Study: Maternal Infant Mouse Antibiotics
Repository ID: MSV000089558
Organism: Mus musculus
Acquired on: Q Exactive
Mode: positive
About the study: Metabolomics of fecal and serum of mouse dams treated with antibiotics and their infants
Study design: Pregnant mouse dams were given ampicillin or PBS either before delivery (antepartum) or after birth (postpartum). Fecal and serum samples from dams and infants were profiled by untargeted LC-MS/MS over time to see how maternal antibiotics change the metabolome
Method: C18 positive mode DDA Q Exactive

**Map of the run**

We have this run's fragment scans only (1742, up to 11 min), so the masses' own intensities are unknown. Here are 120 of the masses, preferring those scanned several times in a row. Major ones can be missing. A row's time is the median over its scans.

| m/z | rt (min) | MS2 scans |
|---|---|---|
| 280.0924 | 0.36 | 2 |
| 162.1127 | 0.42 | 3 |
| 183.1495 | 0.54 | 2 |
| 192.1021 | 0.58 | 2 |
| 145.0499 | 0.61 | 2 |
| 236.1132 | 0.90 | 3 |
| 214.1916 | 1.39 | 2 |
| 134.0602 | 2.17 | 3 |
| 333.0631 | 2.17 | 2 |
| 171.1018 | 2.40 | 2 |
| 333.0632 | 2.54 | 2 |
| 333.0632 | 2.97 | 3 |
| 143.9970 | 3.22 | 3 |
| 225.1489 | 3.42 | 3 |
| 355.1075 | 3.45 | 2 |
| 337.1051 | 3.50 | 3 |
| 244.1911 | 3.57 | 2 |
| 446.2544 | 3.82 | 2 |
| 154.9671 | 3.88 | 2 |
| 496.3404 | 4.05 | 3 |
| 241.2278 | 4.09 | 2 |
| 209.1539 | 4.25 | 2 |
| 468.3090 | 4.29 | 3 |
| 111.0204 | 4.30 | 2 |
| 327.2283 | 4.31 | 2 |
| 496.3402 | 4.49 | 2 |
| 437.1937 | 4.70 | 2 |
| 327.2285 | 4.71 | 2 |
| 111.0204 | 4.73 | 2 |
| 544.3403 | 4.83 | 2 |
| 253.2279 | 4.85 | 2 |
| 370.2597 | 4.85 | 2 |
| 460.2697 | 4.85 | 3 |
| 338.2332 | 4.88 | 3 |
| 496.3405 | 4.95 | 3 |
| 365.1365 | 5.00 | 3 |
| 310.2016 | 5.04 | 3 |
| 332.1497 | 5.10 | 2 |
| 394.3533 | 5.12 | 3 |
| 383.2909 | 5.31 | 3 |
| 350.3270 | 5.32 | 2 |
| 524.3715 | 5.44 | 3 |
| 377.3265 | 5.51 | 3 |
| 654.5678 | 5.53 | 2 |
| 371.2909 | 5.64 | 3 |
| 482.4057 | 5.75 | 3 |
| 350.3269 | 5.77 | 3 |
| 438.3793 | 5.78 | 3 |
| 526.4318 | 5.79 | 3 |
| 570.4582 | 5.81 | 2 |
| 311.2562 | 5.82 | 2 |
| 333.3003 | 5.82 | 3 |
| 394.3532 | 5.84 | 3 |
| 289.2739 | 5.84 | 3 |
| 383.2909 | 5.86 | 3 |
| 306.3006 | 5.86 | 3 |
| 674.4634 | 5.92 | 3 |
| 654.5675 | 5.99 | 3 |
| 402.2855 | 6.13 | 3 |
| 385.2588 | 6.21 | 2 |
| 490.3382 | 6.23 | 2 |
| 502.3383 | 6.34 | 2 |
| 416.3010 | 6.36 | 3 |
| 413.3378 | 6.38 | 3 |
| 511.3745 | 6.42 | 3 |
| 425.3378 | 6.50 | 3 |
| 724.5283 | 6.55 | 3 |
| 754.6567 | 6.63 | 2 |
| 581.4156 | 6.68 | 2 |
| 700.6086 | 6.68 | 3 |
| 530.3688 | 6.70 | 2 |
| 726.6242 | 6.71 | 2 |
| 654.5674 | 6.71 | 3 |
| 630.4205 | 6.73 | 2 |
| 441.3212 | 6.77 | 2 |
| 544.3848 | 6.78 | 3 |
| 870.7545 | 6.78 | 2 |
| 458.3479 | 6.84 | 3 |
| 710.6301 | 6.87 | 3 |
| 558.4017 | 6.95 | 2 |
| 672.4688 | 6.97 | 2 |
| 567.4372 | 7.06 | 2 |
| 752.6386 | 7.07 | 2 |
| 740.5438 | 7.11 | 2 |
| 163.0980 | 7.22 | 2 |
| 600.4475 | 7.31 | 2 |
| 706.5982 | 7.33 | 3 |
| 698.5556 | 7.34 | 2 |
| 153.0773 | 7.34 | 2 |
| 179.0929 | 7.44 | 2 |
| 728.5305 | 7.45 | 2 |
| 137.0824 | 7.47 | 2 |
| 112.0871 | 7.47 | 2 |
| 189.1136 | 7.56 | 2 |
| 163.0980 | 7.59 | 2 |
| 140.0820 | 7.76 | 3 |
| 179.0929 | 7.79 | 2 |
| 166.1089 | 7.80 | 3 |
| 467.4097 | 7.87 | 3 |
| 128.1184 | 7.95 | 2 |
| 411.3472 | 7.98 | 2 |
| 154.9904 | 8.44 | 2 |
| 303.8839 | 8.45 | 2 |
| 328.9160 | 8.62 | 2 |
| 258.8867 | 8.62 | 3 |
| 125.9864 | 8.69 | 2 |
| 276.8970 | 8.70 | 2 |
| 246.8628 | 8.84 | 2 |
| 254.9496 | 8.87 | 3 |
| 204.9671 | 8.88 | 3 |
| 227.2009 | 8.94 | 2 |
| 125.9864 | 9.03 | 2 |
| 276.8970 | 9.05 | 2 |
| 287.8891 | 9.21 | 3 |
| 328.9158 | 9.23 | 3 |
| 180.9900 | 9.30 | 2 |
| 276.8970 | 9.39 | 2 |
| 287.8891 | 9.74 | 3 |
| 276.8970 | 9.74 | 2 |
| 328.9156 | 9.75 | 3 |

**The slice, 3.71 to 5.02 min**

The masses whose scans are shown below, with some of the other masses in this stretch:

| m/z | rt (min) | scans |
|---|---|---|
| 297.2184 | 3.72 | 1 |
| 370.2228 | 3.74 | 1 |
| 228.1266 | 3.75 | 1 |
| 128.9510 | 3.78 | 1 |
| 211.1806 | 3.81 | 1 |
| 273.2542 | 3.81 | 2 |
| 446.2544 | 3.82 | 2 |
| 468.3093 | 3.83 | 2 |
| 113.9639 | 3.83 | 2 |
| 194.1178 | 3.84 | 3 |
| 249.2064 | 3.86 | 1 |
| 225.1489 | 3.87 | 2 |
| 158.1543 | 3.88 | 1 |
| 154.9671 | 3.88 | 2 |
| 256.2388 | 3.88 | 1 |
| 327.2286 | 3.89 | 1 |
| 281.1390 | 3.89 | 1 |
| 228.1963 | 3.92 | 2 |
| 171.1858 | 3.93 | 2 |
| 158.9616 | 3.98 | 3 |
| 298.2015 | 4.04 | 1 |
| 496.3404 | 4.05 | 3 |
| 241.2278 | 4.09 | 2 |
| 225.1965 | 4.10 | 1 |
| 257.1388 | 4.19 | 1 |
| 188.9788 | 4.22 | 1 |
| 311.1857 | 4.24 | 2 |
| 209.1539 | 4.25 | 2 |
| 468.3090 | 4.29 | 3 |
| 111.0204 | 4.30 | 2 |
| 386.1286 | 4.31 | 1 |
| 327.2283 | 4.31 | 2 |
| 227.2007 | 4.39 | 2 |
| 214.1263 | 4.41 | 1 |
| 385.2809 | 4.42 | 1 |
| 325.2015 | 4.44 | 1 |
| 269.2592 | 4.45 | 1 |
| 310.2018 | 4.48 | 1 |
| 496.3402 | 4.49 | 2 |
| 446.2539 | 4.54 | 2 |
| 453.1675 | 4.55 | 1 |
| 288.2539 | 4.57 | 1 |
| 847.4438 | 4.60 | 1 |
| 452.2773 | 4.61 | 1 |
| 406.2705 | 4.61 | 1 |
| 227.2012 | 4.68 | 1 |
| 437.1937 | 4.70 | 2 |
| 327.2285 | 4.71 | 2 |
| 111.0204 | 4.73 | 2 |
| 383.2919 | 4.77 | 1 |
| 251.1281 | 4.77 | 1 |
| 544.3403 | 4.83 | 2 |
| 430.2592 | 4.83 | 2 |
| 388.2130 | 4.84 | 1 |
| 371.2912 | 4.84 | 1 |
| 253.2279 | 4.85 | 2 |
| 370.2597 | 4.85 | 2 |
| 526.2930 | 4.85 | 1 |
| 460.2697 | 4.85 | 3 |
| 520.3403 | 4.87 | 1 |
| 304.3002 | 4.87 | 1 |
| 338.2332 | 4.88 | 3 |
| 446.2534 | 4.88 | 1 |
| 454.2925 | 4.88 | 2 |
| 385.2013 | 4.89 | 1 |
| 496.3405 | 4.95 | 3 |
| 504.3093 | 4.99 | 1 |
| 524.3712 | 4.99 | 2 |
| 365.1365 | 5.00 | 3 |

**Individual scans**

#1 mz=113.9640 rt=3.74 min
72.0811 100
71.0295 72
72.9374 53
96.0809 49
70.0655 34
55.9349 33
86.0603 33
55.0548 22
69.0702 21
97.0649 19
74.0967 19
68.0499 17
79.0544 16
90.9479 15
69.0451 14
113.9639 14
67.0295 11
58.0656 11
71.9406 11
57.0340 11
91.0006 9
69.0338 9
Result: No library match. Formula: undetermined.

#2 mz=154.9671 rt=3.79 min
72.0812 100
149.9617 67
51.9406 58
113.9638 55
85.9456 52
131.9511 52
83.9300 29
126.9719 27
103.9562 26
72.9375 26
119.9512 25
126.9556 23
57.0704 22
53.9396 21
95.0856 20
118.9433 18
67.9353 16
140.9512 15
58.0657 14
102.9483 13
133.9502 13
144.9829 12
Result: Likely inorganic or metal-containing ion. Estimated probability 0.80.

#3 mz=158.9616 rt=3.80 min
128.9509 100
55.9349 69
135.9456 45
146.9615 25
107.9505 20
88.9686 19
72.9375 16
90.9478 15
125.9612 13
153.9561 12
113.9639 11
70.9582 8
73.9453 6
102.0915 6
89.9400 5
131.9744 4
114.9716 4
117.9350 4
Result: Likely salt cluster ion. Estimated probability 0.80.

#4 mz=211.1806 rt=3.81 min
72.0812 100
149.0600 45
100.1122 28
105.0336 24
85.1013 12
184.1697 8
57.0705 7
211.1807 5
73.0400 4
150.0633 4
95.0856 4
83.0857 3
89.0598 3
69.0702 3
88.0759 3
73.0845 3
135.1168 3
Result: C12H23N2O+; most likely C12H22N2O as [M+H]+. No structure assigned. Estimated probability 0.83.
Peak formulas, by exact mass:
- m/z 211.1807 C12H23N2O+ (precursor)
- m/z 184.1697 C11H22NO+ (HCN lost)
- m/z 105.0336 C7H5O+
- m/z 100.1122 C6H14N+
- m/z 85.1013 C6H13+
- m/z 73.0400 C2H5N2O+
- m/z 72.0812 C4H10N+
- m/z 57.0705 C4H9+

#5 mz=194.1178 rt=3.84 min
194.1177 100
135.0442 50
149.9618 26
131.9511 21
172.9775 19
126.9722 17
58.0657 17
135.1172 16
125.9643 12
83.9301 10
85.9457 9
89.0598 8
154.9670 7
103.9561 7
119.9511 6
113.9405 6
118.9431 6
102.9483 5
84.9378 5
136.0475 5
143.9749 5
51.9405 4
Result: Composition C11H16NO2+; not identified further. A better scan would help confirm this.

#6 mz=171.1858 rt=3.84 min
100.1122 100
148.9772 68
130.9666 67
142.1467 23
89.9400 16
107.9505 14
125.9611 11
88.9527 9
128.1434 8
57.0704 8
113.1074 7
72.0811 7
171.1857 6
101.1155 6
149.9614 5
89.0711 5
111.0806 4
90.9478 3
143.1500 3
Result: C10H23N2+; most likely C10H22N2 as [M+H]+. No structure assigned. Much of the strong signal is not assigned to this ion.

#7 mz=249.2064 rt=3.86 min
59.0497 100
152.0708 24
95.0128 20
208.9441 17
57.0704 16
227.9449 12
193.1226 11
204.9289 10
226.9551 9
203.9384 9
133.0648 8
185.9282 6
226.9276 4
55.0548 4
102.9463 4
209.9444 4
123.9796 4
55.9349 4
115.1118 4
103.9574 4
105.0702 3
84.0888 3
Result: [M+H]+ of C13H28O4; a weak lead is Tripropylene glycol butyl ether, CCCCOC(CC)OC(C)COC(O)CC or something close to it. Estimated probability 0.52. Likely class: Organooxygen compounds.
Structure candidates for C13H28O4 [M+H]+, most likely first:
- Tripropylene glycol butyl ether, CCCCOC(CC)OC(C)COC(O)CC (5%)
- Tri(propylene glycol) butyl ether, CCCCOCC(C)OCC(C)OCC(C)O (4%)
- 2-[2-[2-(2-methylpropoxy)propoxy]propoxy]propan-1-ol, CC(C)COC(C)COC(C)COC(C)CO (3%)
- something else (88%)
Peak formulas, by exact mass:
- m/z 59.0497 C3H7O+
- m/z 57.0704 C4H9+
- m/z 55.0548 C4H7+

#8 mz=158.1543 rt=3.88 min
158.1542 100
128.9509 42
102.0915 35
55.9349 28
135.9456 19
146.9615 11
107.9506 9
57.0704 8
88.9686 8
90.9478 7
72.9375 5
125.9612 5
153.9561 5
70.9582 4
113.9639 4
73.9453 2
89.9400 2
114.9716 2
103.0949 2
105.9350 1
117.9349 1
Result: C9H20NO+; most likely C9H19NO as [M+H]+. No structure assigned.

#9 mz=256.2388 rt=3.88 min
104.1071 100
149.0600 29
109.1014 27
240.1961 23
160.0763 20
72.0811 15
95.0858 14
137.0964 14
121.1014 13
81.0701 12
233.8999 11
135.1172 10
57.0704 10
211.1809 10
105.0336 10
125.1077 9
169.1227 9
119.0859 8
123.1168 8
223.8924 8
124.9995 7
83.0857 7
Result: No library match. Formula candidates: C14H30N3O+ 0.21. Small ions: 125.1077 C7H13N2+, 123.1168 C9H15+, 109.1014 C8H13+, 104.1071 C5H14NO+, 95.0858 C7H11+, 83.0857 C6H11+, 81.0701 C6H9+, 72.0811 C4H10N+, 57.0704 C4H9+. Possible markers: 104.1071 (choline).

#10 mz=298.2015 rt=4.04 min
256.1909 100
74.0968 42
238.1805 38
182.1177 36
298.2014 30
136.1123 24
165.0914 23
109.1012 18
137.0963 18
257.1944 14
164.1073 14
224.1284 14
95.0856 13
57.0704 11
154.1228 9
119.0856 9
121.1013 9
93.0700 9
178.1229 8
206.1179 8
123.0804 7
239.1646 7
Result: Composition C16H28NO4+; not identified further. Estimated probability 0.99.
Peak formulas, by exact mass:
- m/z 298.2014 C16H28NO4+ (precursor)
- m/z 256.1909 C14H26NO3+ (C2H2O lost)
- m/z 239.1646 C14H23O3+ (C2H5NO lost)
- m/z 238.1805 C14H24NO2+ (C2H4O2 lost)
- m/z 224.1284 C12H18NO3+ (C4H10O lost)
- m/z 182.1177 C10H16NO2+
- m/z 178.1229 C11H16NO+
- m/z 165.0914 C10H13O2+
- m/z 164.1073 C10H14NO+
- m/z 154.1228 C9H16NO+
- m/z 137.0963 C9H13O+
- m/z 136.1123 C9H14N+
- m/z 123.0804 C8H11O+
- m/z 121.1013 C9H13+
- m/z 119.0856 C9H11+
- m/z 109.1012 C8H13+
- m/z 95.0856 C7H11+
- m/z 93.0700 C7H9+
- m/z 74.0968 C4H12N+
- m/z 57.0704 C4H9+

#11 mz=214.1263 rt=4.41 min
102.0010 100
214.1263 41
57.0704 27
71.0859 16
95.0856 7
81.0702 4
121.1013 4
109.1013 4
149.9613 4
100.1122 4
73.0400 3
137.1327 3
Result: Best structure, with high confidence: Octhilinone, CCCCCCCCn1sccc1=O (C11H19NOS, [M+H]+). Estimated probability 0.92.
Structure candidates for C11H19NOS [M+H]+, most likely first:
- Octhilinone, CCCCCCCCn1sccc1=O (92%)
- something else (8%)
Peak formulas, by exact mass:
- m/z 214.1263 C11H20NOS+ (precursor)
- m/z 121.1013 C9H13+ (C2H7NOS lost)
- m/z 109.1013 C8H13+
- m/z 102.0010 C3H4NOS+
- m/z 95.0856 C7H11+
- m/z 81.0702 C6H9+
- m/z 71.0859 C5H11+
- m/z 57.0704 C4H9+

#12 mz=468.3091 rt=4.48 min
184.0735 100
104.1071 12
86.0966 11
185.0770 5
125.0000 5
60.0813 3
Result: Fragments are those of a lysophosphatidylcholine. Mass fits LPC 14:0, C22H46NO7P, as [M+H]+.
Peak formulas, by exact mass:
- m/z 184.0735 C5H15NO4P+
- m/z 125.0000 C2H6O4P+
- m/z 104.1071 C5H14NO+
- m/z 86.0966 C5H12N+

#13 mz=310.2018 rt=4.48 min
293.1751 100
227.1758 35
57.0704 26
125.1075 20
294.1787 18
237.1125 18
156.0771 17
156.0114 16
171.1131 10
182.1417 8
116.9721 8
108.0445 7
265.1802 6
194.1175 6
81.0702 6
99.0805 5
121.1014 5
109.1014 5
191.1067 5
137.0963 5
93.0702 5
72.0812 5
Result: C17H28NO4+; most likely C17H24O4 as [M+NH4]+. No structure assigned. Estimated probability 0.92.
Peak formulas, by exact mass:
- m/z 293.1751 C17H25O4+ (NH3 lost)
- m/z 265.1802 C16H25O3+ (CH3NO lost)
- m/z 237.1125 C13H17O4+ (C4H11N lost)
- m/z 194.1175 C11H16NO2+
- m/z 191.1067 C12H15O2+
- m/z 137.0963 C9H13O+
- m/z 121.1014 C9H13+
- m/z 109.1014 C8H13+
- m/z 99.0805 C6H11O+
- m/z 93.0702 C7H9+
- m/z 81.0702 C6H9+
- m/z 57.0704 C4H9+

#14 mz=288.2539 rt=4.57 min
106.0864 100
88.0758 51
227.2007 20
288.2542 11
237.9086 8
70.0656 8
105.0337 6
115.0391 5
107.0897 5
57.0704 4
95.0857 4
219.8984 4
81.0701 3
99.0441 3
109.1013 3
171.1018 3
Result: Tentative: Lauryl diethanolamide (C16H33NO3, [M+H]+), CCCCCCCCCCCC(=O)N(CCO)CCO, or a close isomer. Chain isomers are possible. Belongs to Fatty Acyls.
Peak formulas, by exact mass:
- m/z 288.2542 C16H34NO3+ (precursor)
- m/z 227.2007 C14H27O2+ (C2H7NO lost)
- m/z 109.1013 C8H13+
- m/z 106.0864 C4H12NO2+
- m/z 95.0857 C7H11+
- m/z 88.0758 C4H10NO+
- m/z 81.0701 C6H9+
- m/z 70.0656 C4H8N+
- m/z 57.0704 C4H9+

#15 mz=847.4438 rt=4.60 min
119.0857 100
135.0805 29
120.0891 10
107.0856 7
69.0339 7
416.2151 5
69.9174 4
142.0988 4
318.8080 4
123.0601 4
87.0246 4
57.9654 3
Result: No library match. Formula: undetermined. Small ions: 135.0805 C9H11O+, 119.0857 C9H11+, 107.0856 C8H11+, 69.0339 C4H5O+.

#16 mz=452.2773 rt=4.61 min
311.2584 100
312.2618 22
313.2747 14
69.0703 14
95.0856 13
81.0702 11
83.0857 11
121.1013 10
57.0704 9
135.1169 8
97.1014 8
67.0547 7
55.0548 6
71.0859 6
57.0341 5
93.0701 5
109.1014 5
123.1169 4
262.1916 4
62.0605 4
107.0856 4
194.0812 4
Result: Lipid: LPE 16:1 (C21H42NO7P, [M+H]+).
Peak formulas, by exact mass:
- m/z 313.2747 C19H37O3+
- m/z 311.2584 C19H35O3+
- m/z 135.1169 C10H15+
- m/z 123.1169 C9H15+
- m/z 121.1013 C9H13+
- m/z 109.1014 C8H13+
- m/z 97.1014 C7H13+
- m/z 95.0856 C7H11+
- m/z 93.0701 C7H9+
- m/z 83.0857 C6H11+
- m/z 81.0702 C6H9+
- m/z 71.0859 C5H11+
- m/z 69.0703 C5H9+
- m/z 67.0547 C5H7+
- m/z 57.0704 C4H9+
- m/z 57.0341 C3H5O+
- m/z 55.0548 C4H7+

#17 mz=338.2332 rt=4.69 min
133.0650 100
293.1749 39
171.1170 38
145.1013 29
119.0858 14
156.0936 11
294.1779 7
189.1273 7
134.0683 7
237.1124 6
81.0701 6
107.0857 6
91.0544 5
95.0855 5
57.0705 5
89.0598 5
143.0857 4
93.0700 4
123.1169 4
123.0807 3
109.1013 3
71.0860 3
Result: C19H32NO4+; most likely C19H28O4 as [M+NH4]+. No structure assigned. Estimated probability 0.95.
Peak formulas, by exact mass:
- m/z 293.1749 C17H25O4+ (C2H7N lost)
- m/z 237.1124 C13H17O4+
- m/z 189.1273 C13H17O+
- m/z 171.1170 C13H15+
- m/z 156.0936 C12H12+•
- m/z 145.1013 C11H13+
- m/z 143.0857 C11H11+
- m/z 133.0650 C9H9O+
- m/z 119.0858 C9H11+
- m/z 107.0857 C8H11+
- m/z 95.0855 C7H11+
- m/z 91.0544 C7H7+
- m/z 81.0701 C6H9+
- m/z 57.0705 C4H9+

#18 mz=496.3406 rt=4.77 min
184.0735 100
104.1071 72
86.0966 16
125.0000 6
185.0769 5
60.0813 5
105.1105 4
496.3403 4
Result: lysophosphatidylcholine; LPC 16:0; C24H50NO7P; [M+H]+. Branching and the place of the chain on the backbone are not determined.
Peak formulas, by exact mass:
- m/z 496.3403 C24H51NO7P+ (precursor)
- m/z 184.0735 C5H15NO4P+
- m/z 125.0000 C2H6O4P+
- m/z 104.1071 C5H14NO+
- m/z 86.0966 C5H12N+
- m/z 60.0813 C3H10N+

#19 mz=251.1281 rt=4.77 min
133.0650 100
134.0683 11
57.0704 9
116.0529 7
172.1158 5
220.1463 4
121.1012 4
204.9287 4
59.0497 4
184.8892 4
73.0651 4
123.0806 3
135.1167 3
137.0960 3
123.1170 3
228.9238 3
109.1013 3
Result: C14H19O4+; most likely C14H18O4 as [M+H]+. No structure assigned. Estimated probability 0.95.
Peak formulas, by exact mass:
- m/z 133.0650 C9H9O+
- m/z 121.1012 C9H13+
- m/z 59.0497 C3H7O+
- m/z 57.0704 C4H9+

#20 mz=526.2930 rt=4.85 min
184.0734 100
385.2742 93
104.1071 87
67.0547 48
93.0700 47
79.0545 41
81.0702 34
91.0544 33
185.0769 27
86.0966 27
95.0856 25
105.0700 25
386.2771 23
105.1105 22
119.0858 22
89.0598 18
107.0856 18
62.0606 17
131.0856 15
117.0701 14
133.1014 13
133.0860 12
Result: Composition C27H45NO7P+; not identified further. Estimated probability 0.96. Likely class: Glycerophospholipids.
Peak formulas, by exact mass:
- m/z 385.2742 C25H37O3+
- m/z 184.0734 C5H15NO4P+
- m/z 133.1014 C10H13+
- m/z 131.0856 C10H11+
- m/z 119.0858 C9H11+
- m/z 117.0701 C9H9+
- m/z 107.0856 C8H11+
- m/z 105.0700 C8H9+
- m/z 104.1071 C5H14NO+
- m/z 95.0856 C7H11+
- m/z 93.0700 C7H9+
- m/z 91.0544 C7H7+
- m/z 86.0966 C5H12N+
- m/z 81.0702 C6H9+
- m/z 79.0545 C6H7+
- m/z 67.0547 C5H7+
- m/z 62.0606 C2H8NO+

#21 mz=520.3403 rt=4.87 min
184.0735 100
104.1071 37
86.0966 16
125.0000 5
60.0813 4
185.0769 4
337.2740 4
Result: LPC 18:2, C26H50NO7P, [M+H]+; lysophosphatidylcholine by its class-specific fragments.
Peak formulas, by exact mass:
- m/z 184.0735 C5H15NO4P+
- m/z 125.0000 C2H6O4P+
- m/z 104.1071 C5H14NO+
- m/z 86.0966 C5H12N+
- m/z 60.0813 C3H10N+

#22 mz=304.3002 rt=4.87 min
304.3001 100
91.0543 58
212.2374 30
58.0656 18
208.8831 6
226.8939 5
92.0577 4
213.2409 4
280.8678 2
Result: Benzododecinium, CCCCCCCCCCCC[N+](C)(C)Cc1ccccc1 or a close isomer (C21H38N, [M]+). Estimated probability 0.95. Likely class: Benzene and substituted derivatives.
Peak formulas, by exact mass:
- m/z 304.3001 C21H38N+ (precursor)
- m/z 212.2374 C14H30N+ (C7H8 lost)
- m/z 91.0543 C7H7+
- m/z 58.0656 C3H8N+

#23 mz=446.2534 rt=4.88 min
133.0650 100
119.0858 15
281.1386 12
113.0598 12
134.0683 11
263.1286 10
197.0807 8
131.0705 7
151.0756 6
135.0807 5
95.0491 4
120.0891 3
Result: C25H36NO6+; most likely C25H32O6 as [M+NH4]+. No structure assigned. Estimated probability 0.91.
Structure candidates for C25H32O6 [M+NH4]+, most likely first:
- Cc1ccc(C2OC3COC(c4ccc(C(C)C)cc4)OC3C(C(O)CO)O2)cc1C (18%)
- Cc1ccc(C2OCC3OC(c4ccc(C(C)C)cc4)OC(C(O)CO)C3O2)cc1C (10%)
- Cc1ccc(C2OC(C(O)CO)C3OC(c4ccc(C)c(C)c4)OC(C)C3O2)cc1C (5%)
- something else (67%)
Peak formulas, by exact mass:
- m/z 281.1386 C15H21O5+
- m/z 263.1286 C15H19O4+
- m/z 197.0807 C10H13O4+
- m/z 151.0756 C9H11O2+
- m/z 135.0807 C9H11O+
- m/z 133.0650 C9H9O+
- m/z 131.0705 C6H11O3+
- m/z 119.0858 C9H11+
- m/z 113.0598 C6H9O2+

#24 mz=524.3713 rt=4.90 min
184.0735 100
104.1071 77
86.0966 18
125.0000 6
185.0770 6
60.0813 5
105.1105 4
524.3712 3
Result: [M+H]+ of LPC 18:0, C26H54NO7P (rule-based lipid annotation).
Peak formulas, by exact mass:
- m/z 524.3712 C26H55NO7P+ (precursor)
- m/z 184.0735 C5H15NO4P+
- m/z 125.0000 C2H6O4P+
- m/z 104.1071 C5H14NO+
- m/z 86.0966 C5H12N+
- m/z 60.0813 C3H10N+

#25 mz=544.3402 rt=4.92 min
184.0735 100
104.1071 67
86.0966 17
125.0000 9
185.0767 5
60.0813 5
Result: [M+H]+ of LPC 20:4, C28H50NO7P (rule-based lipid annotation).
Peak formulas, by exact mass:
- m/z 184.0735 C5H15NO4P+
- m/z 125.0000 C2H6O4P+
- m/z 104.1071 C5H14NO+
- m/z 86.0966 C5H12N+
- m/z 60.0813 C3H10N+

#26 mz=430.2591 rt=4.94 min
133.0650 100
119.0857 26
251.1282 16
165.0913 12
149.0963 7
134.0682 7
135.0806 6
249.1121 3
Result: Level 4: C25H36NO5+.
Peak formulas, by exact mass:
- m/z 251.1282 C14H19O4+
- m/z 165.0913 C10H13O2+
- m/z 149.0963 C10H13O+
- m/z 135.0806 C9H11O+
- m/z 133.0650 C9H9O+
- m/z 119.0857 C9H11+

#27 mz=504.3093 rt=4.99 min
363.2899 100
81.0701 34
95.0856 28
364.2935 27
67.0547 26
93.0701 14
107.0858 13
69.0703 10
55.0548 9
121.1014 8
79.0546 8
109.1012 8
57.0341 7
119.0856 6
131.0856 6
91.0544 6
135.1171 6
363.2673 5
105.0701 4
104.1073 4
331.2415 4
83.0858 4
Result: Fragments are those of a lysophosphatidylethanolamine. Mass fits LPE 20:3, C25H46NO7P, as [M+H]+.
Peak formulas, by exact mass:
- m/z 363.2899 C23H39O3+
- m/z 363.2673 C19H40O4P+
- m/z 135.1171 C10H15+
- m/z 131.0856 C10H11+
- m/z 121.1014 C9H13+
- m/z 119.0856 C9H11+
- m/z 109.1012 C8H13+
- m/z 107.0858 C8H11+
- m/z 105.0701 C8H9+
- m/z 95.0856 C7H11+
- m/z 93.0701 C7H9+
- m/z 91.0544 C7H7+
- m/z 81.0701 C6H9+
- m/z 79.0546 C6H7+
- m/z 69.0703 C5H9+
- m/z 67.0547 C5H7+
- m/z 57.0341 C3H5O+
- m/z 55.0548 C4H7+

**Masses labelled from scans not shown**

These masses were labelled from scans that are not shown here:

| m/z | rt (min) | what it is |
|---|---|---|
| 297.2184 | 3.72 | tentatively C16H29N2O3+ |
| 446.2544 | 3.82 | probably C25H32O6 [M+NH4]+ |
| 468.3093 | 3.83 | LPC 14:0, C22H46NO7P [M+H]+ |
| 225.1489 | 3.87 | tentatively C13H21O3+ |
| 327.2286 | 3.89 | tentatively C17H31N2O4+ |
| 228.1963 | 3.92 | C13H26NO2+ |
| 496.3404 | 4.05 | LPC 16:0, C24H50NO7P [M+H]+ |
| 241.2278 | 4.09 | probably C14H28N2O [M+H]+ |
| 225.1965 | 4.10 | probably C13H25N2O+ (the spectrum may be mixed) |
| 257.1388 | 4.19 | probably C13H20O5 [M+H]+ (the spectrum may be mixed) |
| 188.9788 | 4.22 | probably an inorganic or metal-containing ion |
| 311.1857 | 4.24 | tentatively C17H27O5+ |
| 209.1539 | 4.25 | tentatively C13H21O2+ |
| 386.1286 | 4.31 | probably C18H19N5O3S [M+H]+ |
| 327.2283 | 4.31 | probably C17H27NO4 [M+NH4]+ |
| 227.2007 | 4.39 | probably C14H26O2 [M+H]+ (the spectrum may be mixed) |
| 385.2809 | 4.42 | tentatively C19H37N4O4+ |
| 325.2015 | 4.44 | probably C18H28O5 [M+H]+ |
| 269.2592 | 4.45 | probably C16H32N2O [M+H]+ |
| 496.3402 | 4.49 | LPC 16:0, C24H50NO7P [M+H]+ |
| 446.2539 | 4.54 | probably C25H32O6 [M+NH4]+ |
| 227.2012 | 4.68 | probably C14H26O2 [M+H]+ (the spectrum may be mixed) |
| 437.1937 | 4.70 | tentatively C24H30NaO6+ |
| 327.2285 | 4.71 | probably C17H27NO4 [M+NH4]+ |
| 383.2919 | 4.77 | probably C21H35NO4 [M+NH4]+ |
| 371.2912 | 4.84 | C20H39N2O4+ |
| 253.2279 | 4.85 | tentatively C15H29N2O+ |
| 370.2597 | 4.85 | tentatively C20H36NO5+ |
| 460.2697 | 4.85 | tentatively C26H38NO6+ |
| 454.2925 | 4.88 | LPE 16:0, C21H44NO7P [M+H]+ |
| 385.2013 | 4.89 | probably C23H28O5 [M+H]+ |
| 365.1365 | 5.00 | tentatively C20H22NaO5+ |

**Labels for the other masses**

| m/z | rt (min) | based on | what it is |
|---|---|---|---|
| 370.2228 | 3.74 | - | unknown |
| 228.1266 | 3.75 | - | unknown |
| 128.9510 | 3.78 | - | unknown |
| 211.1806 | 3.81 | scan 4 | probably C12H22N2O [M+H]+ |
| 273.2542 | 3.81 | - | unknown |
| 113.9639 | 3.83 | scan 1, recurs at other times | unknown (perhaps background, or a peak's tail) |
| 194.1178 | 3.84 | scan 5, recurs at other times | probably C11H16NO2+ (perhaps background, or a peak's tail) |
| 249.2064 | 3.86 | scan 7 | tentatively Tripropylene glycol butyl ether or an isomer, C13H28O4 [M+H]+, usually a lab contaminant |
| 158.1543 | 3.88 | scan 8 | probably C9H19NO [M+H]+ |
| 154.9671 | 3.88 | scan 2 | probably an inorganic or metal-containing ion |
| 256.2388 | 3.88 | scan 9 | unknown |
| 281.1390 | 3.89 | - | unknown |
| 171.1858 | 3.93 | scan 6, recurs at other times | probably C10H22N2 [M+H]+ (the spectrum may be mixed) (perhaps background, or a peak's tail) |
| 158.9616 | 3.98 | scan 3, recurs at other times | probably a salt cluster ion (perhaps background, or a peak's tail) |
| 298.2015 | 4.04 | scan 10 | C16H28NO4+ |
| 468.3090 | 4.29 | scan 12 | LPC 14:0, C22H46NO7P [M+H]+ |
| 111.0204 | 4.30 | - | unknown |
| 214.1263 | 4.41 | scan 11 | Octhilinone, C11H19NOS [M+H]+, usually a lab contaminant |
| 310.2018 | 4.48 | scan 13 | probably C17H24O4 [M+NH4]+ |
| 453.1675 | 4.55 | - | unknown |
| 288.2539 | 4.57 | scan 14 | tentatively Lauryl diethanolamide or an isomer, C16H33NO3 [M+H]+, usually a lab contaminant |
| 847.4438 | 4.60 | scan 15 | unknown |
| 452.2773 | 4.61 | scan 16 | LPE 16:1, C21H42NO7P [M+H]+ |
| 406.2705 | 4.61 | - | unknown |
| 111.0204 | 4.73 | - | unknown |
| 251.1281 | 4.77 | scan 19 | probably C14H18O4 [M+H]+ |
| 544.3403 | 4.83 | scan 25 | LPC 20:4, C28H50NO7P [M+H]+ |
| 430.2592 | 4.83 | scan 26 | C25H36NO5+ |
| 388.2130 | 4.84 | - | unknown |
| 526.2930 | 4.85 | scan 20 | C27H45NO7P+ |
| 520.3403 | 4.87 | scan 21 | LPC 18:2, C26H50NO7P [M+H]+ |
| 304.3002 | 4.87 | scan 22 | Benzododecinium or an isomer, C21H38N [M]+, usually a lab contaminant |
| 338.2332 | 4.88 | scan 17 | probably C19H28O4 [M+NH4]+ |
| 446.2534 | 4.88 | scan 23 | probably C25H32O6 [M+NH4]+ |
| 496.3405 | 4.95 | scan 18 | LPC 16:0, C24H50NO7P [M+H]+ |
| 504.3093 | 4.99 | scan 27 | LPE 20:3, C25H46NO7P [M+H]+ |
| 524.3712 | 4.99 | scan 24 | LPC 18:0, C26H54NO7P [M+H]+ |